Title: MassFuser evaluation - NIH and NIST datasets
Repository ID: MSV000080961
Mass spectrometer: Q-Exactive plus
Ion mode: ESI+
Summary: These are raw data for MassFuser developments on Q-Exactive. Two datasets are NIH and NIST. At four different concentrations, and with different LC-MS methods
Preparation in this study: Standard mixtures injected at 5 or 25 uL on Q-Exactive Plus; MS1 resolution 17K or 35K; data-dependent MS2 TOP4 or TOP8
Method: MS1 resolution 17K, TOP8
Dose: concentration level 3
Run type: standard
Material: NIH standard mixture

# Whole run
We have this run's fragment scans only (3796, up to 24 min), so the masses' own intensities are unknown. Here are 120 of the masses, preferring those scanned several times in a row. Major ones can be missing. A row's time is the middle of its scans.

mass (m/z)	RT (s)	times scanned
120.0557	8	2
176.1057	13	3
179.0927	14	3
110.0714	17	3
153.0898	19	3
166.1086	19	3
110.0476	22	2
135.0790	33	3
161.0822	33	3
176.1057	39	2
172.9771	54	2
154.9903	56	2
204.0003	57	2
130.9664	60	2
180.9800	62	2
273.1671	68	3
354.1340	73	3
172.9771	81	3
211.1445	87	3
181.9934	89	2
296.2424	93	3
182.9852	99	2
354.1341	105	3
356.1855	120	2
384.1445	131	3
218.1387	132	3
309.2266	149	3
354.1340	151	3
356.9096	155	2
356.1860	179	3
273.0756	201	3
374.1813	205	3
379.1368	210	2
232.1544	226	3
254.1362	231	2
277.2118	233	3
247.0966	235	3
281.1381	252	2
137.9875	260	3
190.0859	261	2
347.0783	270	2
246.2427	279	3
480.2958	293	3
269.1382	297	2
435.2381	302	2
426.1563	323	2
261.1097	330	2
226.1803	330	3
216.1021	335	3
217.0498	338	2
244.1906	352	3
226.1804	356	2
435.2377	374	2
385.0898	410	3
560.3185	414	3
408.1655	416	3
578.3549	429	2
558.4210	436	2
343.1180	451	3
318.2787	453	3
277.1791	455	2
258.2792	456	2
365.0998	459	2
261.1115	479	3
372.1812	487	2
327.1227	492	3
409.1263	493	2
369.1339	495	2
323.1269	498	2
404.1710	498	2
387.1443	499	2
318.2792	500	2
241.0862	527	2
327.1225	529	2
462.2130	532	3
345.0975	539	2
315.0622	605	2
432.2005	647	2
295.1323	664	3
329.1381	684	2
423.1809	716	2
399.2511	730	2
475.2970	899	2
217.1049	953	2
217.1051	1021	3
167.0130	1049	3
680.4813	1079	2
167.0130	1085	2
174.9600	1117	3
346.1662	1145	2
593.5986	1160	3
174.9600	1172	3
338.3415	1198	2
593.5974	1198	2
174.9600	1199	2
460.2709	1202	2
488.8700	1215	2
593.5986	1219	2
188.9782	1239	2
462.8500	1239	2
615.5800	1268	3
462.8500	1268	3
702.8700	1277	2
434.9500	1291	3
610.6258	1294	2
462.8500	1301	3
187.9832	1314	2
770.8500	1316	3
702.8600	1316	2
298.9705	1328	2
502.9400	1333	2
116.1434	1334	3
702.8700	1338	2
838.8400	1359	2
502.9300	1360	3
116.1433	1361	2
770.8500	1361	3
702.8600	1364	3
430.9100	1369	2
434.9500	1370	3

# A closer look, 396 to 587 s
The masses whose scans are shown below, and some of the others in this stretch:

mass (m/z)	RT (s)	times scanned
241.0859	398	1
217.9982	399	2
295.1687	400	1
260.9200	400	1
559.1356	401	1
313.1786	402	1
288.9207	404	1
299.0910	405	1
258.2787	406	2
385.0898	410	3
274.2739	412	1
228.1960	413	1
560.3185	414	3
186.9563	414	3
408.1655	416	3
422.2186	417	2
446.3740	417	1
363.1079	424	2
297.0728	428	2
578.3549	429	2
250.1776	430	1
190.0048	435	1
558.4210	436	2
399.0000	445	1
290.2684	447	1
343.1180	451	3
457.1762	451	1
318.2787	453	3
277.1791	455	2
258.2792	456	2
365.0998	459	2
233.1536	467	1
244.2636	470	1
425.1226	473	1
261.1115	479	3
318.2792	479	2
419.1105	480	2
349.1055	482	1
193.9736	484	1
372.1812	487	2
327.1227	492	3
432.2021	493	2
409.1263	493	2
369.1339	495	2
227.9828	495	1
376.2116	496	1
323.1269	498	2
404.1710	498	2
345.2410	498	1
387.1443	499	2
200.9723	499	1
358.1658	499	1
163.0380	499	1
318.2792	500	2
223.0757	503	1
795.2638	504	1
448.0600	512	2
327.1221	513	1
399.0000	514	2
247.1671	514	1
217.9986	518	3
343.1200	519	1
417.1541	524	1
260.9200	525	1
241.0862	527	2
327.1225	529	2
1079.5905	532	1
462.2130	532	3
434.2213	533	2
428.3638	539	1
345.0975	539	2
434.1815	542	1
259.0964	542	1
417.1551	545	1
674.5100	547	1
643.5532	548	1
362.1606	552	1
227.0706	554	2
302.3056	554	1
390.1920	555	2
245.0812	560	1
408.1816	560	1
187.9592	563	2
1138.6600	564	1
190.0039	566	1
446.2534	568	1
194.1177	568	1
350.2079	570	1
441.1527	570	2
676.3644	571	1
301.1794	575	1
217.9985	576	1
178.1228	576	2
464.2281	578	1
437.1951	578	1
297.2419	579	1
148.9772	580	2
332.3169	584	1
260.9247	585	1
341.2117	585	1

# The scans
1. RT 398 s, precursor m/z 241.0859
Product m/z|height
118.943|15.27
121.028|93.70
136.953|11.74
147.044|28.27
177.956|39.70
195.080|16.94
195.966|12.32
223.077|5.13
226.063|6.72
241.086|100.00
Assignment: [M+H]+ of C15H12O3; probably 2-(3-hydroxyphenyl)-2,3-dihydro-4H-chromen-4-one, O=C1CC(c2cccc(O)c2)Oc2ccccc21 or a near isomer.
Fragment ions: 241.086 C15H13O3+ (precursor); 195.080 C14H11O+ loss of CH2O2; 147.044 C9H7O2+ loss of C6H6O; 121.028 C7H5O2+
Candidates for C15H12O3 [M+H]+, with the chance of each: 2-(3-hydroxyphenyl)-2,3-dihydro-4H-chromen-4-one, O=C1CC(c2cccc(O)c2)Oc2ccccc21, p=0.11; 4'-Hydroxyflavanone, O=C1CC(c2ccc(O)cc2)Oc2ccccc21, p=0.11; 2'-Hydroxyflavanone, O=C1CC(c2ccccc2O)Oc2ccccc21, p=0.07; 2',4-Dihydroxychalcone, O=C(C=Cc1ccc(O)cc1)c1ccccc1O, p=0.05; 1,3-bis(4-hydroxyphenyl)prop-2-en-1-one, O=C(C=Cc1ccc(O)cc1)c1ccc(O)cc1, p=0.04; other, p=0.62

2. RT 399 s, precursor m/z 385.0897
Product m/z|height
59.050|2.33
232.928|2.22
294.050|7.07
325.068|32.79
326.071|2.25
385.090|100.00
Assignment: Likely methyl asterrate, COC(=O)c1cc(O)cc(OC)c1Oc1cc(C)cc(O)c1C(=O)OC (C18H18O8, [M+Na]+). Likely class: Benzene and substituted derivatives.
Fragment ions: 385.090 C18H18NaO8+ (precursor); 325.068 C16H14NaO6+ loss of C2H4O2; 294.050 C15H11NaO5+•; 59.050 C3H7O+
Candidates for C18H18O8 [M+Na]+, with the chance of each: methyl asterrate, COC(=O)c1cc(O)cc(OC)c1Oc1cc(C)cc(O)c1C(=O)OC, p=0.85; other, p=0.15

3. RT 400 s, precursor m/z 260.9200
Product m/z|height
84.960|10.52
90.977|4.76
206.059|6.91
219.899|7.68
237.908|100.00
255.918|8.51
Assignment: Reads as inorganic or metal-containing ion.

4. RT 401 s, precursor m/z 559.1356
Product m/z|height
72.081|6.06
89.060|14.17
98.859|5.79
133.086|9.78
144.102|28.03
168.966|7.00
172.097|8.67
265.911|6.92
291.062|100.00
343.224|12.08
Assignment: No confident match or formula.

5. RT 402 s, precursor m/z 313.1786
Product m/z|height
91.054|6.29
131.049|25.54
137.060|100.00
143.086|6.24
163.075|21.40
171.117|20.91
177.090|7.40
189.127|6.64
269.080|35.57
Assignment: [M+H-H2O]+ of C20H26O4; best candidate, uncertain: 1-(4-hydroxy-3-methoxyphenyl)-7-phenylheptane-3,5-diol, COc1cc(CCC(O)CC(O)CCc2ccccc2)ccc1O.
Fragment ions: 189.127 C13H17O+; 171.117 C13H15+; 163.075 C10H11O2+; 143.086 C11H11+; 137.060 C8H9O2+; 131.049 C9H7O+; 91.054 C7H7+
Candidates, with the chance of each: 1-(4-hydroxy-3-methoxyphenyl)-7-phenylheptane-3,5-diol, COc1cc(CCC(O)CC(O)CCc2ccccc2)ccc1O as [M+H-H2O]+, p=0.67; Yakuchinone-A, COc1cc(CCC(=O)CCCCc2ccccc2)ccc1O as [M+H]+, p=0.10; 7-(4-hydroxy-3-methoxyphenyl)-1-phenylheptan-3-one, COc1cc(CCCCC(=O)CCc2ccccc2)ccc1O as [M+H]+, p=0.04; other, p=0.19

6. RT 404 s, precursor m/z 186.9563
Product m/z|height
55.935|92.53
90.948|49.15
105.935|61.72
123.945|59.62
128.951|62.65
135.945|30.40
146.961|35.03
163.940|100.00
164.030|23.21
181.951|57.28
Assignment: Reads as inorganic or metal-containing ion.

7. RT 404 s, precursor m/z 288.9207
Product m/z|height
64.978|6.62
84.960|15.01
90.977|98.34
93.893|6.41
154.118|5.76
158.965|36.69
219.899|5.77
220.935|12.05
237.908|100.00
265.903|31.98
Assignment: Reads as inorganic or metal-containing ion.

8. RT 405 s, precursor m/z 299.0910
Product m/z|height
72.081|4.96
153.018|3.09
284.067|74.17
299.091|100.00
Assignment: Tentative composition C17H15O5+. A better scan would help confirm this.
Fragment ions: 299.091 C17H15O5+ (precursor); 284.067 C16H12O5+•; 153.018 C7H5O4+
Candidates for C17H14O5 [M+H]+, with the chance of each: Apigenin dimethyl ether, COc1ccc(-c2cc(=O)c3c(O)cc(OC)cc3o2)cc1, p=0.20; Alfalone, COc1ccc(-c2coc3cc(OC)c(O)cc3c2=O)cc1, p=0.04; Afrormosin, COc1ccc(-c2coc3cc(O)c(OC)cc3c2=O)cc1, p=0.03; COc1ccc(-c2coc3cc(OC)cc(O)c3c2=O)cc1, p=0.03; other, p=0.70

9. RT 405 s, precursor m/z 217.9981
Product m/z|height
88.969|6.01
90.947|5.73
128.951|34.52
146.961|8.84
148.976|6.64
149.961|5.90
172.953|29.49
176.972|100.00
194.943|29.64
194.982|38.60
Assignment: Reads as inorganic or metal-containing ion.

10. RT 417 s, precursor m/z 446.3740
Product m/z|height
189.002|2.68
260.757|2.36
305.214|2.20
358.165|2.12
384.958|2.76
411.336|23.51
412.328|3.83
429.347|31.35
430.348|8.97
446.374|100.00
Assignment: Precursor loses NH3 to 429.347, H2O + NH3 to 411.336. Tentative formulas, best first: C27H48N3O2+, score 0.96. If right, neutral C27H47N3O2, [M+H]+. If C27H48N3O2+: assigned ions: 429.347 C27H45N2O2+, 411.336 C27H43N2O+.

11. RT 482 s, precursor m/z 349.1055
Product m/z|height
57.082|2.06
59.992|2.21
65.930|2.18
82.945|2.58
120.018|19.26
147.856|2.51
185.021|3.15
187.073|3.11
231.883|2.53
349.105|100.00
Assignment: [M+Na]+ of C19H18O5; a weak lead is CC(=CCOc1ccc2ccc(=O)oc2c1)CC1C=C(C)C(=O)O1 or something close to it. Likely class: Coumarins and derivatives. This ion alone may not settle the call.
Fragment ions: 349.105 C19H18NaO5+ (precursor); 187.073 C10H12NaO2+; 185.021 C9H6NaO3+

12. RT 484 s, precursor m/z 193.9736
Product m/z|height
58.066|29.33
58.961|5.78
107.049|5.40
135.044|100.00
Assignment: Unknown.

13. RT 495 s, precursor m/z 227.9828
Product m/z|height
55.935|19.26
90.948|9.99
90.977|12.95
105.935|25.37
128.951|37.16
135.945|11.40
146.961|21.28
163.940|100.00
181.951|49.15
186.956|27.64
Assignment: Reads as inorganic or metal-containing ion.

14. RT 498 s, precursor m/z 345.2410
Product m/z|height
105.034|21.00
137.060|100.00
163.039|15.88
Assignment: Tentative formulas, best first: C22H33O3+, score 0.32; C20H34NaO3+, score 0.18.

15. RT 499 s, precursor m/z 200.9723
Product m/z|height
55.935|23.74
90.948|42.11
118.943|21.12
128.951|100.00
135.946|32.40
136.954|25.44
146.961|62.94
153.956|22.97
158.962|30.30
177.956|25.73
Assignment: Reads as inorganic or metal-containing ion.

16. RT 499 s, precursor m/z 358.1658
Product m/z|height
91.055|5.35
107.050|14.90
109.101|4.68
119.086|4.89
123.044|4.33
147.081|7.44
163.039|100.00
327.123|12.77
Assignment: C20H24NO5+; most likely C20H20O5 as [M+NH4]+. No structure assigned.
Fragment ions: 327.123 C19H19O5+ loss of CH5N; 163.039 C9H7O3+; 147.081 C10H11O+; 123.044 C7H7O2+; 119.086 C9H11+; 109.101 C8H13+; 107.050 C7H7O+; 91.055 C7H7+
Candidates for C20H20O5 [M+NH4]+, with the chance of each: C=C1CC(CCC(C)=CCOc2ccc3ccc(=O)oc3c2)OC1=O, p=0.11; other, p=0.89

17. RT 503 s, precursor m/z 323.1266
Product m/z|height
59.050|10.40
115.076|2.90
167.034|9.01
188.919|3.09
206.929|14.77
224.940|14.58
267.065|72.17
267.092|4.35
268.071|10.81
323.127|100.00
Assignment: Tentative composition C20H19O4+.
Fragment ions: 323.127 C20H19O4+ (precursor); 267.065 C16H11O4+ loss of C4H8; 167.034 C8H7O4+; 115.076 C6H11O2+; 59.050 C3H7O+

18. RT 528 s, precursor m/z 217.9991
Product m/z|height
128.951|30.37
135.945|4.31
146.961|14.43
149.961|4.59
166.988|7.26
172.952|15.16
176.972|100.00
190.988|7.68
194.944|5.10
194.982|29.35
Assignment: Reads as inorganic or metal-containing ion.

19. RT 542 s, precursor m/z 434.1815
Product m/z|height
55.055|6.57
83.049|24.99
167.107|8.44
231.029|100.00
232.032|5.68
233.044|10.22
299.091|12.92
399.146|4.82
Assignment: [M+NH4]+, C22H24O8, CC=C(C)C(=O)OC(COc1c2occc2c(OC)c2ccc(=O)oc12)C(C)(C)O, [3-hydroxy-1-(4-methoxy-7-oxofuro[3,2-g]chromen-9-yl)oxy-3-methylbutan-2-yl] (E)-2-methylbut-2-enoate [level 2]. (Phenylpropanoids and polyketides / Coumarins and derivatives).
Fragment ions: 299.091 C17H15O5+; 233.044 C12H9O5+ from *Oc1c2occc2c(OC)c2ccc(=O)oc12; 231.029 C12H7O5+ from *Oc1c2occc2c(OC)c2ccc(=O)oc12; 167.107 C10H15O2+; 83.049 C5H7O+ from *C(=O)C(C)=CC; 55.055 C4H7+ from *C(C)=CC

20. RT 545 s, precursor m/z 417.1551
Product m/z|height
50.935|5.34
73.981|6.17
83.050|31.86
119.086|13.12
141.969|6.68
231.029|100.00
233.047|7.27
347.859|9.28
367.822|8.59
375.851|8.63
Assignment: Comes out with scan 19, and together they fit one molecule, C22H24O8, as [M+NH4]+ there and [M+H]+ here. From this scan alone: [M+H]+ of C22H24O8; a weak lead is CC=C(C)C(=O)OC(COc1c2occc2c(OC)c2ccc(=O)oc12)C(C)(C)O or something close to it.
Fragment ions: 231.029 C12H7O5+; 119.086 C9H11+; 83.050 C5H7O+
Candidates for C22H24O8 [M+H]+, with the chance of each: CC=C(C)C(=O)OC(COc1c2occc2c(OC)c2ccc(=O)oc12)C(C)(C)O, p=0.18; 7H-Furo[3,2-g][1]benzopyran, 2-butenoic acid deriv., CC=C(C)C(=O)OC(COc1c2ccoc2c(OC)c2oc(=O)ccc12)C(C)(C)O, p=0.14; other, p=0.68

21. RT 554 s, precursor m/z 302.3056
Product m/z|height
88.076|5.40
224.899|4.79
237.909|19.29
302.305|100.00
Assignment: Tentative composition C18H40NO2+.

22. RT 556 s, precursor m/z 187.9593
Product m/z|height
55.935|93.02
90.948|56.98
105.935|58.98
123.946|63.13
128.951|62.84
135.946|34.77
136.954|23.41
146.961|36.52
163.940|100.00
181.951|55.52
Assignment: Reads as inorganic or metal-containing ion.

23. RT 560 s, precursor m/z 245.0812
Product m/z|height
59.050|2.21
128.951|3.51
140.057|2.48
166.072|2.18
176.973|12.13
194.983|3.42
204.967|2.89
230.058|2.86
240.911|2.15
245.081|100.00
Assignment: Composition C14H13O4+; not identified further. A better scan would help confirm this.

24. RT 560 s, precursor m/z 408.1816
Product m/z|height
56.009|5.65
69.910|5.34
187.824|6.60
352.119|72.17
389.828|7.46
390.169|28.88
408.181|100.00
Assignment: C24H26NO5+; most likely C24H25NO5 as [M+H]+. No structure assigned. A better scan would help confirm this.
Fragment ions: 408.181 C24H26NO5+ (precursor); 390.169 C24H24NO4+ loss of H2O; 352.119 C20H18NO5+ loss of C4H8

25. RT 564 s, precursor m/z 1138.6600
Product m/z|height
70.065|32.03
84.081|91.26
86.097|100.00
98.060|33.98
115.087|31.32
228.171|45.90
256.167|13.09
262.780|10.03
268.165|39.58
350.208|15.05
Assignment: Tentative composition C57H89N10O14+. What was isolated is the M+1 isotope of that ion.

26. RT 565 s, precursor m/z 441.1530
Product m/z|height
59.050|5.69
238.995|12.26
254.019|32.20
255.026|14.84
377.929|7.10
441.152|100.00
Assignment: C22H26NaO8+; most likely C22H26O8 as [M+Na]+. No structure assigned. Likely class: Coumarins and derivatives.
Fragment ions: 441.152 C22H26NaO8+ (precursor); 255.026 C12H8NaO5+; 254.019 C12H7NaO5+•; 59.050 C3H7O+

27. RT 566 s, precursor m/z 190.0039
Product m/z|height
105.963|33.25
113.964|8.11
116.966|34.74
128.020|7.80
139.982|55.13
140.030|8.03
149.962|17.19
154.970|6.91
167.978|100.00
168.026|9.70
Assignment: Reads as inorganic or metal-containing ion.

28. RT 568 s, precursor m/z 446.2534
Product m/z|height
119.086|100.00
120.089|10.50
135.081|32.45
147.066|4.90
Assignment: C25H36NO6+; most likely C25H32O6 as [M+NH4]+. No structure assigned.
Fragment ions: 147.066 C6H11O4+; 135.081 C9H11O+; 119.086 C9H11+
Candidates for C25H32O6 [M+NH4]+, with the chance of each: Cc1ccc(C2OC(C(O)CO)C3OC(c4ccc(C)c(C)c4)OC(C)C3O2)cc1C, p=0.13; Cc1ccc(C2OC3COC(c4ccc(C(C)C)cc4)OC3C(C(O)CO)O2)cc1C, p=0.09; Cc1ccc(C2OCC3OC(c4ccc(C(C)C)cc4)OC(C(O)CO)C3O2)cc1C, p=0.05; other, p=0.73

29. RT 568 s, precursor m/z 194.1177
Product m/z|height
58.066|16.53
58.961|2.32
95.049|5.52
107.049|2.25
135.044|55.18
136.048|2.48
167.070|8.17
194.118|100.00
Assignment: [M]+ of C11H16NO2; best candidate, uncertain: (4-carboxyphenyl)methyl-trimethylazanium, C[N+](C)(C)Cc1ccc(C(=O)O)cc1.
Fragment ions: 194.118 C11H16NO2+ (precursor); 135.044 C8H7O2+ loss of C3H9N; 107.049 C7H7O+ loss of C4H9NO; 95.049 C6H7O+ loss of C5H9NO; 58.066 C3H8N+
Candidates for C11H16NO2 [M]+, with the chance of each: (4-carboxyphenyl)methyl-trimethylazanium, C[N+](C)(C)Cc1ccc(C(=O)O)cc1, p=0.56; (3-carboxyphenyl)methyl-trimethylazanium, C[N+](C)(C)Cc1cccc(C(=O)O)c1, p=0.06; other, p=0.38

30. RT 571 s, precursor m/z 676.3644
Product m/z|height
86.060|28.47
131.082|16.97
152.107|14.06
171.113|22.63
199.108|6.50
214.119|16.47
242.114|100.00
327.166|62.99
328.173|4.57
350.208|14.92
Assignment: No confident match or formula.

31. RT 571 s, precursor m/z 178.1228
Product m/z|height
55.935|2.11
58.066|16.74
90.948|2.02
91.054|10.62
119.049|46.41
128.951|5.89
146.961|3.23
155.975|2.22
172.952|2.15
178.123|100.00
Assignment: Likely trimethyl(phenacyl)azanium, C[N+](C)(C)CC(=O)c1ccccc1 (C11H16NO, [M]+). A better scan would help confirm this.
Fragment ions: 178.123 C11H16NO+ (precursor); 119.049 C8H7O+ from *CC(=O)c1ccccc1; 91.054 C7H7+ loss of C4H9NO; 58.066 C3H8N+ dimethyliminium
Candidates for C11H16NO [M]+, with the chance of each: trimethyl(phenacyl)azanium, C[N+](C)(C)CC(=O)c1ccccc1, p=0.72; other, p=0.28

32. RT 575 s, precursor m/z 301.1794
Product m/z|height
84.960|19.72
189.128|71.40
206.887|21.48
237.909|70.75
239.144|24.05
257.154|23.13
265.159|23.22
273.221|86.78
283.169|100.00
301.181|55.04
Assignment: C19H25O3+; most likely C19H24O3 as [M+H]+. No structure assigned.

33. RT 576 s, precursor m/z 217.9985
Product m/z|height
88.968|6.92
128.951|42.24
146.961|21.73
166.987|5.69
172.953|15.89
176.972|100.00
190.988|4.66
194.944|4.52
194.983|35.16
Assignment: Reads as inorganic or metal-containing ion.

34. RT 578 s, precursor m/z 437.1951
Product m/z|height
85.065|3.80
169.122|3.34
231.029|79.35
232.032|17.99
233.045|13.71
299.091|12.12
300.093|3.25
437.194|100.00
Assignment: Tentative composition C24H30NaO6+. A better scan would help confirm this.
Fragment ions: 437.194 C24H30NaO6+ (precursor); 299.091 C17H15O5+; 233.045 C12H9O5+; 231.029 C12H7O5+; 169.122 C10H17O2+; 85.065 C5H9O+
Candidates for C24H30O6 [M+Na]+, with the chance of each: Eplerenone, COC(=O)C1CC2=CC(=O)CCC2(C)C23OC2CC2(C)C(CCC24CCC(=O)O4)C13, p=0.11; other, p=0.89

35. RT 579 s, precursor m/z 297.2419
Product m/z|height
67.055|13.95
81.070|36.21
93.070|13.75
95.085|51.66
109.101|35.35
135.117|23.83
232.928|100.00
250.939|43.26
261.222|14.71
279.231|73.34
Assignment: Composition C18H33O3+; not identified further.
Fragment ions: 279.231 C18H31O2+ loss of H2O; 261.222 C18H29O+ loss of 2 H2O; 135.117 C10H15+; 109.101 C8H13+; 95.085 C7H11+; 93.070 C7H9+; 81.070 C6H9+; 67.055 C5H7+

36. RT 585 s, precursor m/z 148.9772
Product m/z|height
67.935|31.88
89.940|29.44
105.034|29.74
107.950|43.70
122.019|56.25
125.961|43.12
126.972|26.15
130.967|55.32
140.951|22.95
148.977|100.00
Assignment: Reads as inorganic or metal-containing ion.

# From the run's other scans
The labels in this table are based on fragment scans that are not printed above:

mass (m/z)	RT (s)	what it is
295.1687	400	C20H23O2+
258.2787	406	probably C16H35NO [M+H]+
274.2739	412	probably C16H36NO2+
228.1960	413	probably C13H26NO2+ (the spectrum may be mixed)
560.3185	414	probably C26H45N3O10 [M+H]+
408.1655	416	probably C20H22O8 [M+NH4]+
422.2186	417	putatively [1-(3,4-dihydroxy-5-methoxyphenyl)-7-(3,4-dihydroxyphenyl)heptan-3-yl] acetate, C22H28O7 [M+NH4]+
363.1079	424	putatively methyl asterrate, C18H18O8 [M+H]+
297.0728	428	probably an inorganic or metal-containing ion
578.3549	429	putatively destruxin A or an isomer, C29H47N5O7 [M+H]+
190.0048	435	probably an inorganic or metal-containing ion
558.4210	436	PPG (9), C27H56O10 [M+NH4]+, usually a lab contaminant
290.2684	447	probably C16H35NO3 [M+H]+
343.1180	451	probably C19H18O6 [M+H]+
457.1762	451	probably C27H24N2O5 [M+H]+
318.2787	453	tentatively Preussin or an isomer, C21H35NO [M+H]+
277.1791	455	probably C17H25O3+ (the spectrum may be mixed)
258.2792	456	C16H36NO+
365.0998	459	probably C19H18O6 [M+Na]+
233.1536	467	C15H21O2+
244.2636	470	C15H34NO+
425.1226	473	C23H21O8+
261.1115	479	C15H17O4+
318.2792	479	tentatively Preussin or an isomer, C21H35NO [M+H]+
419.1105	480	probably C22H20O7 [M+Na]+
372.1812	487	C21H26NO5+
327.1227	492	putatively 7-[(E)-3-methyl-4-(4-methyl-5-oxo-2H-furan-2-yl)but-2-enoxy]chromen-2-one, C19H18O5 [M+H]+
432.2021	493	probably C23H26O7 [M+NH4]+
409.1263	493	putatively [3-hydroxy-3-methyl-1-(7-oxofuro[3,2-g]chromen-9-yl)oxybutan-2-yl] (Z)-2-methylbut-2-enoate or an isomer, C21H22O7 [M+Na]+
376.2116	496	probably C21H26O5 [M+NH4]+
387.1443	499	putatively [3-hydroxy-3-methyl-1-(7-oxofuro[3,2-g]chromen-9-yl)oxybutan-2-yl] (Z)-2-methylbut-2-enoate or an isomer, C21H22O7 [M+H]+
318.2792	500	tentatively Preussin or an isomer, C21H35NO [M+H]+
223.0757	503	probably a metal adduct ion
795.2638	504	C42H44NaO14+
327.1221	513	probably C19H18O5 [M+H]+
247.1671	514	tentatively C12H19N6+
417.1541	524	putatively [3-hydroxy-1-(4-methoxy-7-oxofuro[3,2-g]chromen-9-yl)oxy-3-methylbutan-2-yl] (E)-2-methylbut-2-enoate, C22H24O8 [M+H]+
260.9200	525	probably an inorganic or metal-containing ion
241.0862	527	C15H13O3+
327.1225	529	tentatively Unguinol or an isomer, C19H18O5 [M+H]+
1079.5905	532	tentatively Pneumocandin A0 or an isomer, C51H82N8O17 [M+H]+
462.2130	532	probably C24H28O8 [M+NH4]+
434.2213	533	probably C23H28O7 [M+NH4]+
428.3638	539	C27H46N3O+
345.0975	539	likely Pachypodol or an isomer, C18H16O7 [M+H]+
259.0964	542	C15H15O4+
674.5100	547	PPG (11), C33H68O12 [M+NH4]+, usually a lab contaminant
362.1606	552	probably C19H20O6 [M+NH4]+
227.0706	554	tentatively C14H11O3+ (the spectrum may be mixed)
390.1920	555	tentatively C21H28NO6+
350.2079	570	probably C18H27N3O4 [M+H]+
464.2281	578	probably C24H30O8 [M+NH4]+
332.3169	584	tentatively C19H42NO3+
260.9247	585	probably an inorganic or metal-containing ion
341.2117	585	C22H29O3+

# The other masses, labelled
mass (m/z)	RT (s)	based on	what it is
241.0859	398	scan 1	likely 2-(3-hydroxyphenyl)-2,3-dihydro-4H-chromen-4-one or an isomer, C15H12O3 [M+H]+
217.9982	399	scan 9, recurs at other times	probably an inorganic or metal-containing ion (perhaps background, or a peak's tail)
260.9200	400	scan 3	probably an inorganic or metal-containing ion
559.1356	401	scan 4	no label
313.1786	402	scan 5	tentatively 1-(4-hydroxy-3-methoxyphenyl)-7-phenylheptane-3,5-diol, C20H26O4 [M+H-H2O]+
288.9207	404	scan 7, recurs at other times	probably an inorganic or metal-containing ion (perhaps background, or a peak's tail)
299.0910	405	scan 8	tentatively C17H15O5+
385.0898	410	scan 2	likely methyl asterrate, C18H18O8 [M+Na]+
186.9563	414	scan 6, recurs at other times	probably an inorganic or metal-containing ion (perhaps background, or a peak's tail)
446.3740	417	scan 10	no label
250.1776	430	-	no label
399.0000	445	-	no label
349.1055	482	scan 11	tentatively CC(=CCOc1ccc2ccc(=O)oc2c1)CC1C=C(C)C(=O)O1 or an isomer, C19H18O5 [M+Na]+
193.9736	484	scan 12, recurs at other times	no label (perhaps background, or a peak's tail)
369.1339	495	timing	probably [M+H-H2O]+ of the molecule that gives 387.1443 (C21H22O7)
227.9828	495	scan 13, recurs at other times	probably an inorganic or metal-containing ion (perhaps background, or a peak's tail)
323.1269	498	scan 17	tentatively C20H19O4+
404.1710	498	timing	probably [M+NH4]+ of the molecule that gives 387.1443 (C21H22O7)
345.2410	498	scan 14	no label
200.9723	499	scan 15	probably an inorganic or metal-containing ion
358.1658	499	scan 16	probably C20H20O5 [M+NH4]+
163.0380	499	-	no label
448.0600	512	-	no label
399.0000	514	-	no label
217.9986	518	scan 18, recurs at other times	probably an inorganic or metal-containing ion (perhaps background, or a peak's tail)
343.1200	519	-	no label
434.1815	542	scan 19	putatively [3-hydroxy-1-(4-methoxy-7-oxofuro[3,2-g]chromen-9-yl)oxy-3-methylbutan-2-yl] (E)-2-methylbut-2-enoate, C22H24O8 [M+NH4]+
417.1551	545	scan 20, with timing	tentatively CC=C(C)C(=O)OC(COc1c2occc2c(OC)c2ccc(=O)oc12)C(C)(C)O or an isomer, C22H24O8 [M+H]+, though it may just be [M+H]+ of the molecule that gives 434.1815 (C22H24O8)
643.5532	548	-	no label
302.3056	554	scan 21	tentatively C18H40NO2+
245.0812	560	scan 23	probably C14H13O4+
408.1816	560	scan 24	probably C24H25NO5 [M+H]+
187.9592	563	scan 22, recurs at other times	probably an inorganic or metal-containing ion (perhaps background, or a peak's tail)
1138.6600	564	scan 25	perhaps an isotope peak of C57H89N10O14+
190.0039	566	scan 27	probably an inorganic or metal-containing ion
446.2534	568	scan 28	probably C25H32O6 [M+NH4]+
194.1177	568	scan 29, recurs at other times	tentatively (4-carboxyphenyl)methyl-trimethylazanium, C11H16NO2 [M]+, usually a lab contaminant (perhaps background, or a peak's tail)
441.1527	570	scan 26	probably C22H26O8 [M+Na]+
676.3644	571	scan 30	no label
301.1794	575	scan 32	probably C19H24O3 [M+H]+
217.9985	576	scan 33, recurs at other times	probably an inorganic or metal-containing ion (perhaps background, or a peak's tail)
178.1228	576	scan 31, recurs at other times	likely trimethyl(phenacyl)azanium, C11H16NO [M]+ (perhaps background, or a peak's tail)
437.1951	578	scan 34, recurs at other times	tentatively C24H30NaO6+ (perhaps background, or a peak's tail)
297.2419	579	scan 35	C18H33O3+
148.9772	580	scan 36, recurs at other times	probably an inorganic or metal-containing ion (perhaps background, or a peak's tail)

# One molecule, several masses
- At 499 s, 3 masses probably come from one molecule, putatively [3-hydroxy-3-methyl-1-(7-oxofuro[3,2-g]chromen-9-yl)oxybutan-2-yl] (Z)-2-methylbut-2-enoate or an isomer (C21H22O7): 387.1443 [M+H]+, 404.1710 [M+NH4]+ and 369.1339 [M+H-H2O]+.